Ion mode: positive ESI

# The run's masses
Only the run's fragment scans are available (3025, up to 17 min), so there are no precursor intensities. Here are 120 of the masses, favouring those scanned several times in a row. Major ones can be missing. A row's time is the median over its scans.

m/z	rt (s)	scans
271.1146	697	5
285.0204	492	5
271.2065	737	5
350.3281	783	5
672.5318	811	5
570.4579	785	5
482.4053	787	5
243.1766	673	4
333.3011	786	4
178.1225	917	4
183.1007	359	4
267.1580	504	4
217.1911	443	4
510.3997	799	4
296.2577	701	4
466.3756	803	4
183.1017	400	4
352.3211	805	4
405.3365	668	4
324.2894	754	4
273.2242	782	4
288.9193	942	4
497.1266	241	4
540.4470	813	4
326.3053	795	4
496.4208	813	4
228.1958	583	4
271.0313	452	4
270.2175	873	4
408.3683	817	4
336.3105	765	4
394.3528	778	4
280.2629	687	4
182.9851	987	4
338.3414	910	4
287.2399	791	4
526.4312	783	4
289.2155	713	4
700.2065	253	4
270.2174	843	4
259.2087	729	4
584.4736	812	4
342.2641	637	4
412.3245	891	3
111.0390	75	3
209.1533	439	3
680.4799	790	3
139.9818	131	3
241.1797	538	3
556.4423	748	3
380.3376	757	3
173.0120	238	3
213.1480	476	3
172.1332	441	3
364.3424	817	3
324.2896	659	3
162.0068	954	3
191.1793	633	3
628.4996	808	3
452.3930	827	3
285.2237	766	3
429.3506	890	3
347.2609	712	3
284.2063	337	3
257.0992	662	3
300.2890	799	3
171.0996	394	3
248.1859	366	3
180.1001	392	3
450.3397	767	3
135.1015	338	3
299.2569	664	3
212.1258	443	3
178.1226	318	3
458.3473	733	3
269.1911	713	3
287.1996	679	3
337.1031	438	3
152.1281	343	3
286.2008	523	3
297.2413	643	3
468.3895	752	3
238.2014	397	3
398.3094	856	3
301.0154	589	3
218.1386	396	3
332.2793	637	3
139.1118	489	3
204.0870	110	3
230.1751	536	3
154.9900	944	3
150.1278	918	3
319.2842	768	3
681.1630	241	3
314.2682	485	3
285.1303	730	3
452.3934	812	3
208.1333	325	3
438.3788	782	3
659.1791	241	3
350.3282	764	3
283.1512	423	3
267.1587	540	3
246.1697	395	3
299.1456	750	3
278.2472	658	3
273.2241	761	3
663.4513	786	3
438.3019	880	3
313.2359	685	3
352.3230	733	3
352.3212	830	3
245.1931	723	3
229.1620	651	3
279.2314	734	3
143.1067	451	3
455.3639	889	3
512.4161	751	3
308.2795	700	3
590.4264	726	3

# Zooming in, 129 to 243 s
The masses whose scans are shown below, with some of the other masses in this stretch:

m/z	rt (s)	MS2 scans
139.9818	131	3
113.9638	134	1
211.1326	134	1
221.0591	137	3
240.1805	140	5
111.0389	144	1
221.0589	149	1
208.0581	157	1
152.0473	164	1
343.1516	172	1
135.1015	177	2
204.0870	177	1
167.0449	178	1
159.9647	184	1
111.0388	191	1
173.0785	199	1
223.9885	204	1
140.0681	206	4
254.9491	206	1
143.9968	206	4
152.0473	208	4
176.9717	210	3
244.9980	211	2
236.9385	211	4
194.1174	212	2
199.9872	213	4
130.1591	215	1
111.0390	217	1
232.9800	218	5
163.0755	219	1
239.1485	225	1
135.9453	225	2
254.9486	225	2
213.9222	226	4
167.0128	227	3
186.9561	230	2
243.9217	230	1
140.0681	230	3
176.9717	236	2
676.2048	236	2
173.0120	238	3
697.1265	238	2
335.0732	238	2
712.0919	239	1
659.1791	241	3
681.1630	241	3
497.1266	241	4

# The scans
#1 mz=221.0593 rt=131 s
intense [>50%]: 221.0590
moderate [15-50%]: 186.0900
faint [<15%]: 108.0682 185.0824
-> Losses from the precursor: HCl to 185.0824. C10H10ClN4+; most likely C10H9ClN4 as [M+H]+. No structure assigned.
Candidates for C10H9ClN4 [M+H]+, with the chance of each:
- 4-N-(6-chloropyridazin-3-yl)benzene-1,4-diamine, Nc1ccc(Nc2ccc(Cl)nn2)cc1: 22%
- Nc1ccc(Nc2nccc(Cl)n2)cc1 (in silico): 3%
- none of these: 75%

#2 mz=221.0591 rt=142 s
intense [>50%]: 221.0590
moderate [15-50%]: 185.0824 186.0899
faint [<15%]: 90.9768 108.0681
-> C10H10ClN4+; most likely C10H9ClN4 as [M+H]+. No structure assigned.
Candidates for C10H9ClN4 [M+H]+, with the chance of each:
- 4-N-(6-chloropyridazin-3-yl)benzene-1,4-diamine, Nc1ccc(Nc2ccc(Cl)nn2)cc1: 15%
- 4-N-(5-chloropyrimidin-2-yl)benzene-1,4-diamine, Nc1ccc(Nc2ncc(Cl)cn2)cc1: 4%
- Nc1ccc(Nc2nccc(Cl)n2)cc1 (in silico): 3%
- none of these: 78%

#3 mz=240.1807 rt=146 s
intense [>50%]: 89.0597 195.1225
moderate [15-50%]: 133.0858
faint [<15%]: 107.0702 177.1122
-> Losses from the precursor: C2H7N to 195.1225. Likely 3,6,9,12-Tetraoxatetradecan-1-ol, CCOCCOCCOCCOCCO (C10H22O5, [M+NH4]+). Likely class: Organooxygen compounds.
Candidates for C10H22O5 [M+NH4]+, with the chance of each:
- 3,6,9,12-Tetraoxatetradecan-1-ol, CCOCCOCCOCCOCCO: 72%
- none of these: 28%

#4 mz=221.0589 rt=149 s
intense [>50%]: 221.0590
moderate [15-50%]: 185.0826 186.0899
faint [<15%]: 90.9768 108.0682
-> C10H10ClN4+; most likely C10H9ClN4 as [M+H]+. No structure assigned.
Candidates for C10H9ClN4 [M+H]+, with the chance of each:
- 4-N-(6-chloropyridazin-3-yl)benzene-1,4-diamine, Nc1ccc(Nc2ccc(Cl)nn2)cc1: 15%
- 4-N-(5-chloropyrimidin-2-yl)benzene-1,4-diamine, Nc1ccc(Nc2ncc(Cl)cn2)cc1: 4%
- Nc1ccc(Nc2nccc(Cl)n2)cc1 (in silico): 3%
- none of these: 78%

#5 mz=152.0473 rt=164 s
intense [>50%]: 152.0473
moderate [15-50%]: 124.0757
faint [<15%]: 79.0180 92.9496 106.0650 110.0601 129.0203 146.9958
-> Low-mass fragments fit 79.0180 C5H3O+.

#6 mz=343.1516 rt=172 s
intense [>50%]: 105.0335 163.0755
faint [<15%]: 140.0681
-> Best ion formula, uncertain: C18H24NaO5+.

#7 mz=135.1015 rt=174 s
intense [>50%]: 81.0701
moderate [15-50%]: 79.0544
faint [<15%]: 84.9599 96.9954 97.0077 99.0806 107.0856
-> C6H15O3+; most likely C6H14O3 as [M+H]+. No structure assigned.
Candidates for C6H14O3 [M+H]+, with the chance of each:
- 1,2,6-Hexanetriol, OCCCCC(O)CO: 35%
- 3-methylpentane-1,2,4-triol, CC(O)C(C)C(O)CO: 5%
- hexane-1,2,4-triol, CCC(O)CC(O)CO: 5%
- Trimethylolpropane, CCC(CO)(CO)CO: 5%
- none of these: 50%

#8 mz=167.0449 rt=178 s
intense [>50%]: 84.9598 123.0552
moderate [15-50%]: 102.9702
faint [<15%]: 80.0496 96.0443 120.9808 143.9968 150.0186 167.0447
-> Losses from the precursor: CO2 to 123.0552. Low-mass fragments fit 80.0496 C5H6N+.

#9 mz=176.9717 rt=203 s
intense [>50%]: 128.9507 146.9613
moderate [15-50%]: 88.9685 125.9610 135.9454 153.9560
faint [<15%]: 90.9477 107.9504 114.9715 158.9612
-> Reads as inorganic or metal-containing ion.

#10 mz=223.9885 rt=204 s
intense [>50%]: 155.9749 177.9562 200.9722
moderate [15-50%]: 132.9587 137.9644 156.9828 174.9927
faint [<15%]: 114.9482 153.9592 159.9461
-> Reads as inorganic or metal-containing ion.

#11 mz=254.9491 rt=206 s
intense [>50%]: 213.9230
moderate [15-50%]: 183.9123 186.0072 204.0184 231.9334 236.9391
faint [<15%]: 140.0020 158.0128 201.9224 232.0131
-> Reads as inorganic or metal-containing ion. This scan alone may not settle the call.

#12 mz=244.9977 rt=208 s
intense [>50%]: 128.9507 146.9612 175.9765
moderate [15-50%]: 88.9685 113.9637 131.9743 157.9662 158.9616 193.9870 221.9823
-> Reads as inorganic or metal-containing ion.

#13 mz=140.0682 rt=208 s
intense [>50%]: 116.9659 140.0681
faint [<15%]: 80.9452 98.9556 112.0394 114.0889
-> Reads as inorganic or metal-containing ion.

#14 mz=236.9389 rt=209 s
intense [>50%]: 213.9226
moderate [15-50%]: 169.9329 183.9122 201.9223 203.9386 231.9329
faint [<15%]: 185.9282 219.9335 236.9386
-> Reads as inorganic or metal-containing ion.

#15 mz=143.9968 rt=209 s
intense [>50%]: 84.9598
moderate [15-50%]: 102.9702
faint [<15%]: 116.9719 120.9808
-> Reads as inorganic or metal-containing ion.

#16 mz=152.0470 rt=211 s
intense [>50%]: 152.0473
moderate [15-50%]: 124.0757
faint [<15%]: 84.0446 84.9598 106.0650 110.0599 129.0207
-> Low-mass fragments fit 84.0446 C4H6NO+.

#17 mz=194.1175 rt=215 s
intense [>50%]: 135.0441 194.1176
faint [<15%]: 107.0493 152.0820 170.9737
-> Ion formula C11H16NO2+; adduct and structure open.

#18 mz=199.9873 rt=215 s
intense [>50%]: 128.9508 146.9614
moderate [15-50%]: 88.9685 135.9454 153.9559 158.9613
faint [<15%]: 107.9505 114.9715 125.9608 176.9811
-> Reads as inorganic or metal-containing ion.

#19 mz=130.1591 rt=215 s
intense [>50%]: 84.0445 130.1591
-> Ion formula C8H20N+; adduct and structure open.

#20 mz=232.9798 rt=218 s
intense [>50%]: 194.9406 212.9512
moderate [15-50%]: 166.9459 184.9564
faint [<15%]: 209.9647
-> Reads as inorganic or metal-containing ion.

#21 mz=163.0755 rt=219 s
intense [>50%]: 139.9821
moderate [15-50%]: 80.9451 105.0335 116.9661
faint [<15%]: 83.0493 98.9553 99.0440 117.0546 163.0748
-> Best ion formula, uncertain: C10H11O2+. May be an in-source fragment. Much of the strong signal is not assigned to this ion.

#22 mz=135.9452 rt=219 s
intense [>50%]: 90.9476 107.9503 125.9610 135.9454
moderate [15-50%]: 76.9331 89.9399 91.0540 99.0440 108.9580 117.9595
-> Reads as inorganic or metal-containing ion.

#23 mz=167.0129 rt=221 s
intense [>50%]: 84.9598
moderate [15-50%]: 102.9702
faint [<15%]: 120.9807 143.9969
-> Reads as inorganic or metal-containing ion.

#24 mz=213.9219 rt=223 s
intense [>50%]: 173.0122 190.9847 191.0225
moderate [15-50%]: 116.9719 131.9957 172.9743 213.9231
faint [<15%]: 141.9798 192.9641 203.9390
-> Reads as inorganic or metal-containing ion.

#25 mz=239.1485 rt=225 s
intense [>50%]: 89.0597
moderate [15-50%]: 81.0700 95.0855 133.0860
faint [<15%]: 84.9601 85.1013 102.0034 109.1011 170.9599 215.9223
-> Likely pentaethylene glycol, OCCOCCOCCOCCOCCO (C10H22O6, [M+H]+). Likely class: Organooxygen compounds.
Candidates for C10H22O6 [M+H]+, with the chance of each:
- pentaethylene glycol, OCCOCCOCCOCCOCCO: 74%
- none of these: 26%

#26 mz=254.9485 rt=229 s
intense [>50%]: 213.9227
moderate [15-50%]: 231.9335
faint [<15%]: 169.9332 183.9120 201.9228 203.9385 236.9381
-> Reads as inorganic or metal-containing ion.

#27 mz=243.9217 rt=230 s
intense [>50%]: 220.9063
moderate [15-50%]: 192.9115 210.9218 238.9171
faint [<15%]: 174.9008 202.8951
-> Reads as inorganic or metal-containing ion.

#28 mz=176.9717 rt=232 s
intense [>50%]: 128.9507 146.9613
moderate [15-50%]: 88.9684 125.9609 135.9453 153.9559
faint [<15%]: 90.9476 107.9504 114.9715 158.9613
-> Reads as inorganic or metal-containing ion.

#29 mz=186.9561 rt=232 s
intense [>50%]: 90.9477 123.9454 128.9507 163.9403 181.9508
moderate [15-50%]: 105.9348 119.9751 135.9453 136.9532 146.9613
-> Reads as inorganic or metal-containing ion.

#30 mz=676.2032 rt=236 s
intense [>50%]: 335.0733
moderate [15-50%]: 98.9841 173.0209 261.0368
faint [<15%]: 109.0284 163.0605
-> Level 4: C21H43NO21P+.

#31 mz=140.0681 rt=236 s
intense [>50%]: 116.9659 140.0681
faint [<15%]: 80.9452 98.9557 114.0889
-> Reads as inorganic or metal-containing ion.

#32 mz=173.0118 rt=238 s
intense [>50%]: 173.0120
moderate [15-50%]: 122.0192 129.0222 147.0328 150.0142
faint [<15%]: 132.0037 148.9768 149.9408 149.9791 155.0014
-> Losses from the precursor: H2O to 155.0014, CO2 to 129.0222.

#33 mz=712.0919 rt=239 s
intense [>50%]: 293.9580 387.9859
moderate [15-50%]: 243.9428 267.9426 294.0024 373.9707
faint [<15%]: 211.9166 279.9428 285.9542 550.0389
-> Losses from the precursor: C6H10O5 to 550.0389, C12H20O10 to 387.9859.

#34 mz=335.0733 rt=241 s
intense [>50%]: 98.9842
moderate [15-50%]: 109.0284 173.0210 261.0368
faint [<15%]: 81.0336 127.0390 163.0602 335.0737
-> C9H20O11P+; most likely C9H19O11P as [M+H]+. No structure assigned. Likely class: Glycerophospholipids.
Candidates for C9H19O11P [M+H]+, with the chance of each:
- Glycerylphosphoinositol, O=P(O)(OCC(O)CO)OC1C(O)C(O)C(O)C(O)C1O: 39%
- O=P(O)(OCC(O)CO)OC1OC(CO)C(O)C(O)C1O: 4%
- O=P(O)(OC(CO)CO)OC1C(O)C(O)C(O)C(O)C1O (in silico): 3%
- none of these: 54%

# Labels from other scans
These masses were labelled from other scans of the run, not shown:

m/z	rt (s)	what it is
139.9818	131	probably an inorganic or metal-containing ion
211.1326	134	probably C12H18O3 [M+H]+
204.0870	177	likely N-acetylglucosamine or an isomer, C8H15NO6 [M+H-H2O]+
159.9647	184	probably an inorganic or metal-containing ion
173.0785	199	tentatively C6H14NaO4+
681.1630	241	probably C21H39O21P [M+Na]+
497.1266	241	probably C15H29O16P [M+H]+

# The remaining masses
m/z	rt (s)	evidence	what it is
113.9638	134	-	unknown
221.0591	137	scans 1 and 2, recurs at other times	probably C10H9ClN4 [M+H]+ (perhaps background, or a peak's tail)
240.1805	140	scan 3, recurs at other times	likely 3,6,9,12-Tetraoxatetradecan-1-ol, C10H22O5 [M+NH4]+, usually a lab contaminant (perhaps background, or a peak's tail)
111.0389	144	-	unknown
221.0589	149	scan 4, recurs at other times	probably C10H9ClN4 [M+H]+ (perhaps background, or a peak's tail)
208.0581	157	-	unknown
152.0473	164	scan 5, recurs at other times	unknown (perhaps background, or a peak's tail)
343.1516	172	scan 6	tentatively C18H24NaO5+
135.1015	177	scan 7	probably C6H14O3 [M+H]+
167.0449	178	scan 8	unknown
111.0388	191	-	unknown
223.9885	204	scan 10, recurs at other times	probably an inorganic or metal-containing ion (perhaps background, or a peak's tail)
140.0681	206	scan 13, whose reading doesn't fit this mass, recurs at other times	unknown (perhaps background, or a peak's tail)
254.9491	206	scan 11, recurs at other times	probably an inorganic or metal-containing ion (perhaps background, or a peak's tail)
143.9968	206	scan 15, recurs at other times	probably an inorganic or metal-containing ion (perhaps background, or a peak's tail)
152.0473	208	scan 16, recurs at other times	unknown (perhaps background, or a peak's tail)
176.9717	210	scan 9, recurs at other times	probably an inorganic or metal-containing ion (perhaps background, or a peak's tail)
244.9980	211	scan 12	probably an inorganic or metal-containing ion
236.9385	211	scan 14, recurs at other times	probably an inorganic or metal-containing ion (perhaps background, or a peak's tail)
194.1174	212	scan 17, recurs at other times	C11H16NO2+ (perhaps background, or a peak's tail)
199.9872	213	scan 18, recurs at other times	probably an inorganic or metal-containing ion (perhaps background, or a peak's tail)
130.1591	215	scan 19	probably C8H20N+
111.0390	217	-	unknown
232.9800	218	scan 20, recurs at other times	probably an inorganic or metal-containing ion (perhaps background, or a peak's tail)
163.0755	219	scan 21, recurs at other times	tentatively C10H11O2+ (the spectrum may be mixed) (perhaps background, or a peak's tail)
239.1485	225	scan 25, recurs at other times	likely pentaethylene glycol, C10H22O6 [M+H]+, usually a lab contaminant (perhaps background, or a peak's tail)
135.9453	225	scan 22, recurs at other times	probably an inorganic or metal-containing ion (perhaps background, or a peak's tail)
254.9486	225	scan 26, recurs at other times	probably an inorganic or metal-containing ion (perhaps background, or a peak's tail)
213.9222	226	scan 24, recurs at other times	probably an inorganic or metal-containing ion (perhaps background, or a peak's tail)
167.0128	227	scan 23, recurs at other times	probably an inorganic or metal-containing ion (perhaps background, or a peak's tail)
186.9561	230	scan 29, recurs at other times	probably an inorganic or metal-containing ion (perhaps background, or a peak's tail)
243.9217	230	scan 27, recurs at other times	probably an inorganic or metal-containing ion (perhaps background, or a peak's tail)
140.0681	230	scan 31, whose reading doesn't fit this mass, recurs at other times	unknown (perhaps background, or a peak's tail)
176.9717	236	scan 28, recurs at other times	probably an inorganic or metal-containing ion (perhaps background, or a peak's tail)
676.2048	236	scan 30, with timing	probably [M+NH4]+ of the molecule that gives 681.1630 (C21H39O21P)
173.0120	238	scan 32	unknown
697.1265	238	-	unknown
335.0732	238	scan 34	probably C9H19O11P [M+H]+
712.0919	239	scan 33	unknown
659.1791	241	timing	probably [M+H]+ of the molecule that gives 681.1630 (C21H39O21P)

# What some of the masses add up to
- At 241 s, 3 masses probably come from one molecule, C21H39O21P: 681.1630 [M+Na]+, 659.1791 [M+H]+ and 676.2048 [M+NH4]+.